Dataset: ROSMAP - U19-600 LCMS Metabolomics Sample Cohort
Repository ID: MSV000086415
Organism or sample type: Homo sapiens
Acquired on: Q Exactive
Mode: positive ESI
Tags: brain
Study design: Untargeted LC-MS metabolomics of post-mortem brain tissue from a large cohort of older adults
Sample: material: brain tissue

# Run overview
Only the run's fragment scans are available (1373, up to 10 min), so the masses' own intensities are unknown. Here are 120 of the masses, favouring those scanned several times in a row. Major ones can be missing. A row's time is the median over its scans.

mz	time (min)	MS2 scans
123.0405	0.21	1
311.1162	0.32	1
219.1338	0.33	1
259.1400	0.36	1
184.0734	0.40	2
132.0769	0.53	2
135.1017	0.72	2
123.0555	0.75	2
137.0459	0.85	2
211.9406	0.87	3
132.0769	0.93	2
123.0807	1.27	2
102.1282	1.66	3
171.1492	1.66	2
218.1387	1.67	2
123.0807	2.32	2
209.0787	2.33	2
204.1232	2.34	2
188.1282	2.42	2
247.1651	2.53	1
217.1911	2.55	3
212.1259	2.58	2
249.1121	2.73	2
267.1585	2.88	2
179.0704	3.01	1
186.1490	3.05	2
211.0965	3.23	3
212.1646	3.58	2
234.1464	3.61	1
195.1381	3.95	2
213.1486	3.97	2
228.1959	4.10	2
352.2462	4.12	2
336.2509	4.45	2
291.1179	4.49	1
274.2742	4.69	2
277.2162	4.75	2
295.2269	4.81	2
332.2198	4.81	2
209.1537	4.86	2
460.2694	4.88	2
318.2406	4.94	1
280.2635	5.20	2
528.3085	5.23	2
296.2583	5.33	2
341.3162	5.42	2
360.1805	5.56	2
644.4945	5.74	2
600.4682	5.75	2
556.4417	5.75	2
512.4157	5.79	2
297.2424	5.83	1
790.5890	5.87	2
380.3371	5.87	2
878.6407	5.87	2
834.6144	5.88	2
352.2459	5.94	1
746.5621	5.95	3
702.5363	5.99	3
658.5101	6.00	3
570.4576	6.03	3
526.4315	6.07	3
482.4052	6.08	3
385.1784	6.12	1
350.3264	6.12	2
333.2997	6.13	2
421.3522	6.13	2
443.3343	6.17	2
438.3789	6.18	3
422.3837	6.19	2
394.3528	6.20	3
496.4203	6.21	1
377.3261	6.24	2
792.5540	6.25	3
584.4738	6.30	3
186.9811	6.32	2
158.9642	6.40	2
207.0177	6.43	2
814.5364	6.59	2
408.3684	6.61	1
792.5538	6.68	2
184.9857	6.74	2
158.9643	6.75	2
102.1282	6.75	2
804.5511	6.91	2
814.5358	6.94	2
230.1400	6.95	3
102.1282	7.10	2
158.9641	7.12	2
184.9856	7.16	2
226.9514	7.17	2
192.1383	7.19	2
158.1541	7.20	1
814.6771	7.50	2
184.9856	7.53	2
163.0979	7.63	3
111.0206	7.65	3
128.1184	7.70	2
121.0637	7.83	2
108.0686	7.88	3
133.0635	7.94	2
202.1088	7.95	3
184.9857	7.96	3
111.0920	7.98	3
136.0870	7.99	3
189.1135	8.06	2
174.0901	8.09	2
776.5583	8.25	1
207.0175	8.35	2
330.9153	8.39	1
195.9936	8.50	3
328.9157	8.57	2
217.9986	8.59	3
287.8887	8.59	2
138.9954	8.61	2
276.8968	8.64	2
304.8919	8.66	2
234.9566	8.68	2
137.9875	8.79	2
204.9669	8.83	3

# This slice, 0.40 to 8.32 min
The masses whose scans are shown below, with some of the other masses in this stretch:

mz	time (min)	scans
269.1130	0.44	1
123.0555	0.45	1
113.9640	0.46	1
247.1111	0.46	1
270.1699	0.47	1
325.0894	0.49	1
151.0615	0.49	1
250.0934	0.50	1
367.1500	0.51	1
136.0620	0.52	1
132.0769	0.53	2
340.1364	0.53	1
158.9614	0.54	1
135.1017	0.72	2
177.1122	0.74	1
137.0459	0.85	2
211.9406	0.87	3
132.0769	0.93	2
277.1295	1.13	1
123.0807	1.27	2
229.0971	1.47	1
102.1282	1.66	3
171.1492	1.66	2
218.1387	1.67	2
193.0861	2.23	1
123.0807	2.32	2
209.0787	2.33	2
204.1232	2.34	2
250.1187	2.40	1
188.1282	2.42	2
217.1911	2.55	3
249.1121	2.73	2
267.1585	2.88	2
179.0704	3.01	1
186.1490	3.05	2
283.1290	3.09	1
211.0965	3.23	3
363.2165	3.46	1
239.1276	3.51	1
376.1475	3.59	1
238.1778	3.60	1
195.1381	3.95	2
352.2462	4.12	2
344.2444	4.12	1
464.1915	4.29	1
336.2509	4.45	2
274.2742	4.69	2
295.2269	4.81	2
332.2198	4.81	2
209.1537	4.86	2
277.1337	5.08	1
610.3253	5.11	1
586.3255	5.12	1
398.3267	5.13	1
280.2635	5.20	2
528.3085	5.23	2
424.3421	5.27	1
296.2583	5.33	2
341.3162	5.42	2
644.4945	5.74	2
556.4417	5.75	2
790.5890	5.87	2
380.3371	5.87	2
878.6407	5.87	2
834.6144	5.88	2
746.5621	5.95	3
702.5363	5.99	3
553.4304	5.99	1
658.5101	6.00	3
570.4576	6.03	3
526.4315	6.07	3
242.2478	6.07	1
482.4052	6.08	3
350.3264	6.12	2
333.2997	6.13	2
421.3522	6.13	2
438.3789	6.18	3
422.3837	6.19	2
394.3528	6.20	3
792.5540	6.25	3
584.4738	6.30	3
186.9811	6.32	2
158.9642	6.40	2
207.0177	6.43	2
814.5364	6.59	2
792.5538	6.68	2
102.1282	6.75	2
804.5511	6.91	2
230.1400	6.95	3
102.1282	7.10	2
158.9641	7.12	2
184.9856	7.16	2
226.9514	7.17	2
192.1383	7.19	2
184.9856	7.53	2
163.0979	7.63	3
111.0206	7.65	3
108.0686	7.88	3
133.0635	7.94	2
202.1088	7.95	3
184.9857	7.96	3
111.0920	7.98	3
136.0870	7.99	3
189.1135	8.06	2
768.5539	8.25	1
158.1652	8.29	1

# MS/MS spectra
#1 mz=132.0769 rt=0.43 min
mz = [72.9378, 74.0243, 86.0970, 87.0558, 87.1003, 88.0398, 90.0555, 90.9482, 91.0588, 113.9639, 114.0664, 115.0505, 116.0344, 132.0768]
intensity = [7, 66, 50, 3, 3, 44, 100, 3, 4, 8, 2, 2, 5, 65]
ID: Fragment formulas: 90.0555 C3H8NO2+, 88.0398 C3H6NO2+, 74.0243 C2H4NO2+. [M+H]+ of C4H9N3O2, probably Creatine, CN(CC(=O)O)C(=N)N.
Possible structures for C4H9N3O2 [M+H]+ (probability):
Creatine, CN(CC(=O)O)C(=N)N: 84%
none of these: 16%

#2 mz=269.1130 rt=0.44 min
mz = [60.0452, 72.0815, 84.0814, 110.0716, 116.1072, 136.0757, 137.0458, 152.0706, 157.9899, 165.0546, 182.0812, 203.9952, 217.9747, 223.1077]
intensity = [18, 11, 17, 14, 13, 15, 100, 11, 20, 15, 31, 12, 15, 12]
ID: Neutral losses: CH2O2 to 223.1077. Tentatively Ser-Tyr, NC(CO)C(=O)NC(Cc1ccc(O)cc1)C(=O)O or a related isomer (C12H16N2O5, [M+H]+). Likely class: Carboxylic acids and derivatives.

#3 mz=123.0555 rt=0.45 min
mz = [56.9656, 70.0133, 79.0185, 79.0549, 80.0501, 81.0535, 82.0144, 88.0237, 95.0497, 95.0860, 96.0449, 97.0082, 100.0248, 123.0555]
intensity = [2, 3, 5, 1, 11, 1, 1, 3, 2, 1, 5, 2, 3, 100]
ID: Neutral losses: HCN to 96.0449, HNCO to 80.0501. [M+H]+ of C6H6N2O, probably Nicotinamide, NC(=O)c1cccnc1.
Possible structures for C6H6N2O [M+H]+ (probability):
Nicotinamide, NC(=O)c1cccnc1: 85%
none of these: 15%

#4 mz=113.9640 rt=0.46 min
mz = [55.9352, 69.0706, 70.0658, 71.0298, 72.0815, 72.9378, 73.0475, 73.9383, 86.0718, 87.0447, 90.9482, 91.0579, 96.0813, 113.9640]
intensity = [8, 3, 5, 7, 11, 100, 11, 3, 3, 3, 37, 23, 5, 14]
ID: Probably not a sample metabolite as such: iron adduct ion, FeC2H4NO+.

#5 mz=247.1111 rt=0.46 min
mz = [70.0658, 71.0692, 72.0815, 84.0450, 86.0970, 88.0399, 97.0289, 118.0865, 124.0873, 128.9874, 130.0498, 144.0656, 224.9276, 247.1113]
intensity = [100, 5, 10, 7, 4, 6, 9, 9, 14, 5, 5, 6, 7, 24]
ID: Peaks explained: 72.0815 C4H10N+, 70.0658 C4H8N+. Tentatively Prolyl-Methionine, CSCCC(NC(=O)C1CCCN1)C(=O)O or a related isomer (C10H18N2O3S, [M+H]+).

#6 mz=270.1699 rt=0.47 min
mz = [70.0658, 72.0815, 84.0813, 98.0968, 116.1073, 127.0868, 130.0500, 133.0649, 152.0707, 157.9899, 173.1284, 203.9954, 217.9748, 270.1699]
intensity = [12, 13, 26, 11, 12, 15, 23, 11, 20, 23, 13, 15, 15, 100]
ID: Peaks explained: 152.0707 C8H10NO2+, 130.0500 C5H8NO3+, 84.0813 C5H10N+, 72.0815 C4H10N+. C14H24NO4+; most likely C14H23NO4 as [M+H]+. No structure assigned.
Possible structures for C14H23NO4 [M+H]+ (probability):
CC(C)NCC(O)COc1ccc(C(O)CO)cc1 (in silico): 10%
none of these: 90%

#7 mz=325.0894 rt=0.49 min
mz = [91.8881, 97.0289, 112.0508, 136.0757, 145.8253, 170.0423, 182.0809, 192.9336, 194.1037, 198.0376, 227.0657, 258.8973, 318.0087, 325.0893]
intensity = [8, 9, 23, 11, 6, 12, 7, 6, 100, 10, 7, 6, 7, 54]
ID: Best ion formula, uncertain: C13H18NaO8+. A better scan would help confirm this. Some main peaks are unassigned, so the spectrum may be mixed.

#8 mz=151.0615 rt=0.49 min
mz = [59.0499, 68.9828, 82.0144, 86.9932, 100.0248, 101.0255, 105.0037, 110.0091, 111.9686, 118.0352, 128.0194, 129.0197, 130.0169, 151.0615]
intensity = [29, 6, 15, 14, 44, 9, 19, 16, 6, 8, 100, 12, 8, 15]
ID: Best ion formula, uncertain: C6H7N4O+. The call may need more than this one scan. Some main peaks are unassigned, so the spectrum may be mixed.

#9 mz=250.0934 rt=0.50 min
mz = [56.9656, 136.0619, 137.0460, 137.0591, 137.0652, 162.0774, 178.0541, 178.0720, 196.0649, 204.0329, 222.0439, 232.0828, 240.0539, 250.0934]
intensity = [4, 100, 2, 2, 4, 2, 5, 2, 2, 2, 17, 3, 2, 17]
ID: The ion is C10H12N5O3+.

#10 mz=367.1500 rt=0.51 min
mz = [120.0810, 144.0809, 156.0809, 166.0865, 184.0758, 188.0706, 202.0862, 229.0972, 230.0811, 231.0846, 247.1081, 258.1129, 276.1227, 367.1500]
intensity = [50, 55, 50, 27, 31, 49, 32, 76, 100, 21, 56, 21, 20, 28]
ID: By mass alone: 156.0809 C11H10N+, 144.0809 C10H10N+, 120.0810 C8H10N+. Possible markers: 120.0810 (phenylalanine immonium).

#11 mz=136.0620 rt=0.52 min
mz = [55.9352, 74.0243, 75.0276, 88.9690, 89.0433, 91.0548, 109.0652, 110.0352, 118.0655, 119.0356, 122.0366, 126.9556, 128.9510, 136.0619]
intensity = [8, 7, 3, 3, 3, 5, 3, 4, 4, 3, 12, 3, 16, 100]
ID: Neutral losses: NH3 to 119.0356. Best ion formula, uncertain: C5H6N5+. The call may need more than this one scan.

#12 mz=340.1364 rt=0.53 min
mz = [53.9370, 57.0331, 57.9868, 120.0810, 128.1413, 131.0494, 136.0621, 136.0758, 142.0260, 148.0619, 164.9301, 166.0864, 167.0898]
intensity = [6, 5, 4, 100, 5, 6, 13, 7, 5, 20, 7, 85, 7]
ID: By mass alone: 148.0619 C6H6N5+, 136.0758 C8H10NO+, 136.0621 C5H6N5+, 120.0810 C8H10N+. Possible markers: 120.0810 (phenylalanine immonium). Formula candidates: C20H22NO2S+ 0.48; C14H23NNaO7+ 0.12.

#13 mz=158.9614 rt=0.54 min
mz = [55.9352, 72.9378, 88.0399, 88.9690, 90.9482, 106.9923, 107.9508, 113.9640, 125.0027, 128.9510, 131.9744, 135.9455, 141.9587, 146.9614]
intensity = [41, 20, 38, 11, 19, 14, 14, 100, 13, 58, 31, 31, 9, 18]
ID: Likely salt cluster ion.

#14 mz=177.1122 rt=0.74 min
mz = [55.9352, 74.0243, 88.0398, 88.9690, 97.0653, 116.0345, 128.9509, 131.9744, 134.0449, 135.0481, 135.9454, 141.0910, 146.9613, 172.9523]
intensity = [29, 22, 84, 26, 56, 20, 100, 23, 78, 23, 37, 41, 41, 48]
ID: Neutral losses: 2 H2O to 141.0910. Fragments: 141.0910 C8H13O2+, 97.0653 C6H9O+. C8H17O4+; most likely C8H16O4 as [M+H]+. No structure assigned. Some main peaks are unassigned, so the spectrum may be mixed.

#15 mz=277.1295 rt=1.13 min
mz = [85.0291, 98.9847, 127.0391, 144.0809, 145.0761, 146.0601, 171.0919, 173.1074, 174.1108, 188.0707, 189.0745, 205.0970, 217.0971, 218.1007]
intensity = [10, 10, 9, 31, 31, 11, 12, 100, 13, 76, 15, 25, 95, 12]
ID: By mass alone: 173.1074 C11H13N2+, 171.0919 C11H11N2+, 146.0601 C9H8NO+, 145.0761 C9H9N2+, 144.0809 C10H10N+.

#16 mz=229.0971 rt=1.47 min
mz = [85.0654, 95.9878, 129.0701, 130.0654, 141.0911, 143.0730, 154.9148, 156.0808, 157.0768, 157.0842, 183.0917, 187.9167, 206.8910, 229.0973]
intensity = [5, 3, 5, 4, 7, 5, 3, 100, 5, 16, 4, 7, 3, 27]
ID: Peaks explained: 157.0768 C10H9N2+, 156.0808 C11H10N+, 130.0654 C9H8N+, 129.0701 C10H9+, 85.0654 C5H9O+. Best ion formula, uncertain: C13H13N2O2+.

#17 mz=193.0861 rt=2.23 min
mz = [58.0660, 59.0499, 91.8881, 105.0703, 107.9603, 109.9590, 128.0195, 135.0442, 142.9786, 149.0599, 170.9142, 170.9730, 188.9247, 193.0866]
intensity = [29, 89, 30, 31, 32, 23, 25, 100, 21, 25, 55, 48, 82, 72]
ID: The ion is C11H13O3+. Some main peaks are unassigned, so the spectrum may be mixed.

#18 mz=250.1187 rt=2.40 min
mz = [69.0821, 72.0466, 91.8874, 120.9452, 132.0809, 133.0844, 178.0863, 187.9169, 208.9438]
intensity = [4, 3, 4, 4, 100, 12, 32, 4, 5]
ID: Fragments: 178.0863 C10H12NO2+, 132.0809 C9H10N+. Best ion formula, uncertain: C12H16N3O3+.

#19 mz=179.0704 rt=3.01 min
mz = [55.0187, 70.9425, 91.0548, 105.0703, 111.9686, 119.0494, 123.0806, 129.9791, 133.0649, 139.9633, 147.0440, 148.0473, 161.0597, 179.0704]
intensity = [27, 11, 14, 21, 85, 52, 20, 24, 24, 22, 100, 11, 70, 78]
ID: Neutral losses: H2O to 161.0597, CH4O to 147.0440, CH2O2 to 133.0649, C2H4O2 to 119.0494. Assigned product ions: 161.0597 C10H9O2+, 147.0440 C9H7O2+, 119.0494 C8H7O+, 55.0187 C3H3O+. C10H11O3+; most likely C10H10O3 as [M+H]+. No structure assigned.
Possible structures for C10H10O3 [M+H]+ (probability):
3-(3-hydroxy-4-methoxyphenyl)prop-2-enal, COc1ccc(C=CC=O)cc1O: 21%
Coniferyl aldehyde, COc1cc(C=CC=O)ccc1O: 9%
Methyl 4-hydroxycinnamate, COC(=O)C=Cc1ccc(O)cc1: 6%
none of these: 64%

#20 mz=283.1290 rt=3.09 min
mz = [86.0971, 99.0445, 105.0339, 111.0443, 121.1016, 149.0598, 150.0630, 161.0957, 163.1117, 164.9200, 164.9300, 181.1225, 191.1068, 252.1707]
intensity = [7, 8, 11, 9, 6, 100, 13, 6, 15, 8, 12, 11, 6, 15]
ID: Best ion formula, uncertain: C13H19N2O5+. A better scan would help confirm this.

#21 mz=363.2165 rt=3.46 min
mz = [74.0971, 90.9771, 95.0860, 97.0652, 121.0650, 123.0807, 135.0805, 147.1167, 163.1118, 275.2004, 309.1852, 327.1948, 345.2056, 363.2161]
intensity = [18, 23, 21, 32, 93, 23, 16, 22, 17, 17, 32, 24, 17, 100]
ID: Peaks explained: 309.1852 C21H25O2+, 147.1167 C11H15+, 123.0807 C8H11O+, 121.0650 C8H9O+, 97.0652 C6H9O+, 95.0860 C7H11+. [M+H]+ of C21H30O5: Hydrocortisone, CC12CCC(=O)C=C1CCC1C2C(O)CC2(C)C1CCC2(O)C(=O)CO, or an isomer much like it.
Possible structures for C21H30O5 [M+H]+ (probability):
Hydrocortisone, CC12CCC(=O)C=C1CCC1C2C(O)CC2(C)C1CCC2(O)C(=O)CO: 48%
CC12CCC(=O)C=C1CCC1(O)C2CCC2(C)C1CCC2(O)C(=O)CO: 9%
18-hydroxycorticosterone, CC12CCC(=O)C=C1CCC1C2C(O)CC2(CO)C(C(=O)CO)CCC12: 7%
CC12CCC(=O)C=C1CCC1(O)C2C(O)CC2(C)C(C(=O)CO)CCC21: 6%
CC12CCC(=O)C=C1CCC1C2CCC2(C)C(O)(C(=O)CO)CCC12O: 5%
none of these: 25%

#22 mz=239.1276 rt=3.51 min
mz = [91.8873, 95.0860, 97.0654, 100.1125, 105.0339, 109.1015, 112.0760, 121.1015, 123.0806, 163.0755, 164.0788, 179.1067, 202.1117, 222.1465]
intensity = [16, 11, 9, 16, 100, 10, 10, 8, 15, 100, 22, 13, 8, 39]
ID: Neutral losses: C2H4O2 to 179.1067. Peaks explained: 179.1067 C11H15O2+, 163.0755 C10H11O2+, 123.0806 C8H11O+, 109.1015 C8H13+, 105.0339 C7H5O+, 95.0860 C7H11+. C13H19O4+; most likely C13H18O4 as [M+H]+. No structure assigned. Likely class: Benzene and substituted derivatives.

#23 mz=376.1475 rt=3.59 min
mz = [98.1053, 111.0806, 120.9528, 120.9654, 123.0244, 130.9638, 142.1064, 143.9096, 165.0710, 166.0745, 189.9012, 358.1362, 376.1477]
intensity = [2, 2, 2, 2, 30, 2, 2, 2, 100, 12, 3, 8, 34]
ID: The ion is C21H24ClFNO2+.

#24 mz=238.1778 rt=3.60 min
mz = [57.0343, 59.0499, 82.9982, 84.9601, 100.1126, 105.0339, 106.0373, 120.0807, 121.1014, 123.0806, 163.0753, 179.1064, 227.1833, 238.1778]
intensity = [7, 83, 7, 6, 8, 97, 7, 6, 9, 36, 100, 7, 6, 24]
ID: The ion is C12H25NNaO2+. This ion alone may not settle the call.

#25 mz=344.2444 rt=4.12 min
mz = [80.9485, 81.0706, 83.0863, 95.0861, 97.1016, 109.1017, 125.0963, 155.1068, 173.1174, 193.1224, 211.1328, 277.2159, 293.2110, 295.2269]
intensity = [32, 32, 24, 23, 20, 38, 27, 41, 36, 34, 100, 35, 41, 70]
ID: Best ion formula, uncertain: C18H34NO5+. A better scan would help confirm this.

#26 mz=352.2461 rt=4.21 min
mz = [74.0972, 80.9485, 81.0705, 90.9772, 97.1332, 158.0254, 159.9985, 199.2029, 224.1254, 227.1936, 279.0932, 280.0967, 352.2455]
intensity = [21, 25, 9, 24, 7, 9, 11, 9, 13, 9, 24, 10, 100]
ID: The ion is C18H35NNaO4+. This ion alone may not settle the call.

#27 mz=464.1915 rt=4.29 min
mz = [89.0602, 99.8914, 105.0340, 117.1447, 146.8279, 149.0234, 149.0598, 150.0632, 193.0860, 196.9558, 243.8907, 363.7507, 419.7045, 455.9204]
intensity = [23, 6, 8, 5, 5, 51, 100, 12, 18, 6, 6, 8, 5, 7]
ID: Best ion formula, uncertain: C23H30NO9+. The call may need more than this one scan.
Possible structures for C23H26O9 [M+NH4]+ (probability):
O=C(OCCOCCOC(=O)c1ccccc1C(=O)OCCOCCO)c1ccccc1 (in silico): 6%
O=C(OCCOCCOCCOCCOC(=O)c1ccccc1C(=O)O)c1ccccc1 (in silico): 5%
none of these: 89%

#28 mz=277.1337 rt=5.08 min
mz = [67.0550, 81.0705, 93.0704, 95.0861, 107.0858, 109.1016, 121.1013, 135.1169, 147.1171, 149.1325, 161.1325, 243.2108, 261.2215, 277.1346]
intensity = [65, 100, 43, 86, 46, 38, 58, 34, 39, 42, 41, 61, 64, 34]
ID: By mass alone: 121.1013 C9H13+, 107.0858 C8H11+, 95.0861 C7H11+, 93.0704 C7H9+, 81.0705 C6H9+.

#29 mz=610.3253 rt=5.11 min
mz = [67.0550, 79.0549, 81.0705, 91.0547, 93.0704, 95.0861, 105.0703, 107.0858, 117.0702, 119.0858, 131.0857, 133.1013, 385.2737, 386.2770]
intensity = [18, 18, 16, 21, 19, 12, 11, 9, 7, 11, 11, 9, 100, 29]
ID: By mass alone: 95.0861 C7H11+, 93.0704 C7H9+, 91.0547 C7H7+, 81.0705 C6H9+, 79.0549 C6H7+. Possible markers: 91.0547 (benzyl or tropylium). Formula candidates: C28H52NO11S+ 0.18.

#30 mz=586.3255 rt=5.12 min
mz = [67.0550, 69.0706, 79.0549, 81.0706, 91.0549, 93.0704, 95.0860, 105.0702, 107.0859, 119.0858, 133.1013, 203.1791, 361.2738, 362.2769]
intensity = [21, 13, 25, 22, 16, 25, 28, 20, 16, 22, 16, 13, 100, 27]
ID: By mass alone: 119.0858 C9H11+, 95.0860 C7H11+, 93.0704 C7H9+, 81.0706 C6H9+, 79.0549 C6H7+.

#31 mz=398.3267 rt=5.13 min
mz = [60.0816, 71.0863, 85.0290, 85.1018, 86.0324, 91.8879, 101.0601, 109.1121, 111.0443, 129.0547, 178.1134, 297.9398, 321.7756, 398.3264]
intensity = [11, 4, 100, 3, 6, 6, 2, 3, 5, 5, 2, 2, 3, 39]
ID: Assigned product ions: 85.0290 C4H5O2+, 60.0816 C3H10N+. The ion is C23H44NO4+.

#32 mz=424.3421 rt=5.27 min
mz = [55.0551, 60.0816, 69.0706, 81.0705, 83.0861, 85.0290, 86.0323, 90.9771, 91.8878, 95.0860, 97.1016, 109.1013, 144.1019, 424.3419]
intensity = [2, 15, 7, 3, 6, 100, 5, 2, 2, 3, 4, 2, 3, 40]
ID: Assigned product ions: 85.0290 C4H5O2+, 83.0861 C6H11+, 69.0706 C5H9+, 60.0816 C3H10N+. The ion is C25H46NO4+.

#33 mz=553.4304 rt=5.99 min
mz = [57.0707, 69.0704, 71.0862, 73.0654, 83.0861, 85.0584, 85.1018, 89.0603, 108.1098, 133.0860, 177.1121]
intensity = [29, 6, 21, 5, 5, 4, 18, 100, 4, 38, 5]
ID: Fragment formulas: 133.0860 C6H13O3+, 89.0603 C4H9O2+, 85.1018 C6H13+, 71.0862 C5H11+, 69.0704 C5H9+, 57.0707 C4H9+. The ion is C29H61O9+.

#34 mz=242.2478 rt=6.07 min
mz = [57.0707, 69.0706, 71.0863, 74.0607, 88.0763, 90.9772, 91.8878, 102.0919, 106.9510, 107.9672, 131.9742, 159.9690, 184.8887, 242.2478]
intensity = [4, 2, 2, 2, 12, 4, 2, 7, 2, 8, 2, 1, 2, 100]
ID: Assigned ions: 102.0919 C5H12NO+, 88.0763 C4H10NO+. C15H32NO+; most likely C15H31NO as [M+H]+. No structure assigned.
Possible structures for C15H31NO [M+H]+ (probability):
Pentadecanamide, CCCCCCCCCCCCCCC(N)=O: 34%
none of these: 66%

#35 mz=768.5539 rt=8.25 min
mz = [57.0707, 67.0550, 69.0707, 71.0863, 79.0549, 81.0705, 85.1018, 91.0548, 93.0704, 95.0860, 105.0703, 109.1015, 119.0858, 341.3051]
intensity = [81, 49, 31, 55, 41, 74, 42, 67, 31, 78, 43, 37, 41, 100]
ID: Assigned product ions: 341.3051 C21H41O3+, 95.0860 C7H11+, 91.0548 C7H7+, 81.0705 C6H9+, 71.0863 C5H11+, 57.0707 C4H9+. The ion is C43H79NO8P+. Likely class: Glycerophospholipids.

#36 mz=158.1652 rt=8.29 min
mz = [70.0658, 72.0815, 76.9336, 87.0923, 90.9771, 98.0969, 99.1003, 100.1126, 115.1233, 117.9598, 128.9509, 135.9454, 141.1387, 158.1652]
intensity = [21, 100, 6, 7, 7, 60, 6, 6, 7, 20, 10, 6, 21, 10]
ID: Fragment formulas: 98.0969 C6H12N+, 72.0815 C4H10N+, 70.0658 C4H8N+. C8H20N3+; most likely C8H19N3 as [M+H]+. No structure assigned. Likely class: Organonitrogen compounds.
Possible structures for C8H19N3 [M+H]+ (probability):
1,4,7-Triazacycloundecane, C1CCNCCNCCNC1: 50%
1,4,8-triazacycloundecane, C1CNCCCNCCNC1: 5%
none of these: 45%

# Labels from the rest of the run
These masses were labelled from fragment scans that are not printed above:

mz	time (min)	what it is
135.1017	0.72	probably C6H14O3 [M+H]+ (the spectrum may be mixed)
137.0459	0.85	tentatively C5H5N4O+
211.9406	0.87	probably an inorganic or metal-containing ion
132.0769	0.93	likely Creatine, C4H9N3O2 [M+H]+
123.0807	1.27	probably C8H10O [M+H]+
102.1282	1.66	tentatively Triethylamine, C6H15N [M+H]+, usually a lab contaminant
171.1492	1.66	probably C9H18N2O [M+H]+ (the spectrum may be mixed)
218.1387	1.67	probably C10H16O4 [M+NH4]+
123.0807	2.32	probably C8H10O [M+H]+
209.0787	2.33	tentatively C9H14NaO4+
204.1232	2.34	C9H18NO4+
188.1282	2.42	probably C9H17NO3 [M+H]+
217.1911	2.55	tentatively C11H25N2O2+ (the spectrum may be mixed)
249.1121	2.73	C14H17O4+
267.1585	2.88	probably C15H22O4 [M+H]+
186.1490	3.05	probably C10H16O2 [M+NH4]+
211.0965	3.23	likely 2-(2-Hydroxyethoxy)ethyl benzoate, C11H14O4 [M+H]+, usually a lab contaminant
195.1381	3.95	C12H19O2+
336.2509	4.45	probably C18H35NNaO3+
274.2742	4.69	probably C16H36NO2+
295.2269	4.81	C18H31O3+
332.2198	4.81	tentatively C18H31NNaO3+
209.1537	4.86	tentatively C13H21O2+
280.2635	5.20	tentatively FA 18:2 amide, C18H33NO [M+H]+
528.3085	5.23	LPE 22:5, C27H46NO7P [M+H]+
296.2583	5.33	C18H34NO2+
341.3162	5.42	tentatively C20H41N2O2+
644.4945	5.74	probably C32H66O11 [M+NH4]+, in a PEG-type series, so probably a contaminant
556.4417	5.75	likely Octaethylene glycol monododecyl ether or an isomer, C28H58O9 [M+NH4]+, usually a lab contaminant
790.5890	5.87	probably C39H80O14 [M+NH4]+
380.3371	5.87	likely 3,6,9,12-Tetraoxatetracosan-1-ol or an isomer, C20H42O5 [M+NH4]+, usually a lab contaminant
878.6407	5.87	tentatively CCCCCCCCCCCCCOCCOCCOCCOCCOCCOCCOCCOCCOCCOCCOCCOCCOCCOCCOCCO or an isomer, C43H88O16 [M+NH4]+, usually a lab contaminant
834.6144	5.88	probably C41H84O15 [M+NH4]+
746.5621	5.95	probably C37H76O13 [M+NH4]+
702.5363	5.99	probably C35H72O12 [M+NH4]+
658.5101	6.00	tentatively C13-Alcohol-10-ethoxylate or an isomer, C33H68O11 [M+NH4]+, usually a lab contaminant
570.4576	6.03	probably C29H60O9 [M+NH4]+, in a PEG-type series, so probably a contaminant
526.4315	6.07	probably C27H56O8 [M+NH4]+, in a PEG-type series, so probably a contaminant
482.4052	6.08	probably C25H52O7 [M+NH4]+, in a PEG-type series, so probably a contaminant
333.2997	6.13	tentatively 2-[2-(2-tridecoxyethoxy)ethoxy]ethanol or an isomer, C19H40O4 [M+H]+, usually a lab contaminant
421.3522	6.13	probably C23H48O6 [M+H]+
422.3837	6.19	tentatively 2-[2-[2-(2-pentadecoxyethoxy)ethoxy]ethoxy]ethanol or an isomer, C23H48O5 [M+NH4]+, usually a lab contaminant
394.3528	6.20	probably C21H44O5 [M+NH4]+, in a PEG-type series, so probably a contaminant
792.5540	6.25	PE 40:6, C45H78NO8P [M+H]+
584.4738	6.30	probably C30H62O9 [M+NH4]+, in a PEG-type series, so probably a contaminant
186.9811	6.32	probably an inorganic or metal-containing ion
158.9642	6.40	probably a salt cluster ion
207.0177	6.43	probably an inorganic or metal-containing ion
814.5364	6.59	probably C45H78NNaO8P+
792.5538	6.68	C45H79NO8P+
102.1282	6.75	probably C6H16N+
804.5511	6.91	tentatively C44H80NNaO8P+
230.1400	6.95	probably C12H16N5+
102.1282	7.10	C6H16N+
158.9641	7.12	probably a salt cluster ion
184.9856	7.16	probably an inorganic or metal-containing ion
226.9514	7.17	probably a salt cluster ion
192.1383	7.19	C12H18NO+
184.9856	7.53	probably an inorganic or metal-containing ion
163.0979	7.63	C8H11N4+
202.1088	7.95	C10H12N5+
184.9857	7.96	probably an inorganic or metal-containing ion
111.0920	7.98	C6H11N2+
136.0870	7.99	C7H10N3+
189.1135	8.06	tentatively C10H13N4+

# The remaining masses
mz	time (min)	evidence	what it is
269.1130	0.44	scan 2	tentatively Ser-Tyr or an isomer, C12H16N2O5 [M+H]+
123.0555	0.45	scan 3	likely Nicotinamide, C6H6N2O [M+H]+
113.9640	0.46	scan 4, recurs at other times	probably an iron adduct ion (perhaps background, or a peak's tail)
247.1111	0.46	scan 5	tentatively Prolyl-Methionine or an isomer, C10H18N2O3S [M+H]+
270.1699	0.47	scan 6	probably C14H23NO4 [M+H]+
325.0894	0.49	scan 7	tentatively C13H18NaO8+ (the spectrum may be mixed)
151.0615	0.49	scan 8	tentatively C6H7N4O+ (the spectrum may be mixed)
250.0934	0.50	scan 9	C10H12N5O3+
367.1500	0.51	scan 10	unlabelled
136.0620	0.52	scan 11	tentatively C5H6N5+
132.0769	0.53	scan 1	likely Creatine, C4H9N3O2 [M+H]+
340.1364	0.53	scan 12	unlabelled
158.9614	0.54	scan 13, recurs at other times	probably a salt cluster ion (perhaps background, or a peak's tail)
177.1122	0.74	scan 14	probably C8H16O4 [M+H]+ (the spectrum may be mixed)
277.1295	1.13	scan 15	unlabelled
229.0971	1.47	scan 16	tentatively C13H13N2O2+
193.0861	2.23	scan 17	probably C11H13O3+ (the spectrum may be mixed)
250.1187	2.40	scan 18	tentatively C12H16N3O3+
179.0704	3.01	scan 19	probably C10H10O3 [M+H]+
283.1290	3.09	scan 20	tentatively C13H19N2O5+
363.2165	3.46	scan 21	Hydrocortisone or an isomer, C21H30O5 [M+H]+
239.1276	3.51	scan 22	probably C13H18O4 [M+H]+
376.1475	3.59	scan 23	C21H24ClFNO2+
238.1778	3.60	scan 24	probably C12H25NNaO2+
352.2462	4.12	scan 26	probably C18H35NNaO4+
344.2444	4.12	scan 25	tentatively C18H34NO5+
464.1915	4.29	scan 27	tentatively C23H30NO9+
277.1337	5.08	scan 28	unlabelled
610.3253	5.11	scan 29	unlabelled
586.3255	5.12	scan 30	unlabelled
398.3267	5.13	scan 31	C23H44NO4+
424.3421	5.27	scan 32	C25H46NO4+
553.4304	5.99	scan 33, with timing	probably [M+H]+ of the molecule that gives 570.4576 (C29H60O9), in a PEG-type series, so probably a contaminant
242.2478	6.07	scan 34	probably C15H31NO [M+H]+
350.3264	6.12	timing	probably [M+NH4]+ of the molecule that gives 333.2997 (tentatively 2-[2-(2-tridecoxyethoxy)ethoxy]ethanol or an isomer), usually a lab contaminant
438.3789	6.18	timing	probably [M+NH4]+ of the molecule that gives 421.3522 (C23H48O6)
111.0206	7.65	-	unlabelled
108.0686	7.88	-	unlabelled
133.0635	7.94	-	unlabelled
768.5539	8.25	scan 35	C43H79NO8P+
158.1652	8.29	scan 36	probably C8H19N3 [M+H]+

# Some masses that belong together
- At 6.03 min, 2 masses probably come from one molecule, C29H60O9, in a PEG-type series, so probably a contaminant: 570.4576 [M+NH4]+ and 553.4304 [M+H]+.
- At 6.13 min, 2 masses probably come from one molecule, tentatively 2-[2-(2-tridecoxyethoxy)ethoxy]ethanol or an isomer (C19H40O4), usually a lab contaminant: 333.2997 [M+H]+ and 350.3264 [M+NH4]+.
- At 6.13 min, 2 masses probably come from one molecule, C23H48O6: 421.3522 [M+H]+ and 438.3789 [M+NH4]+.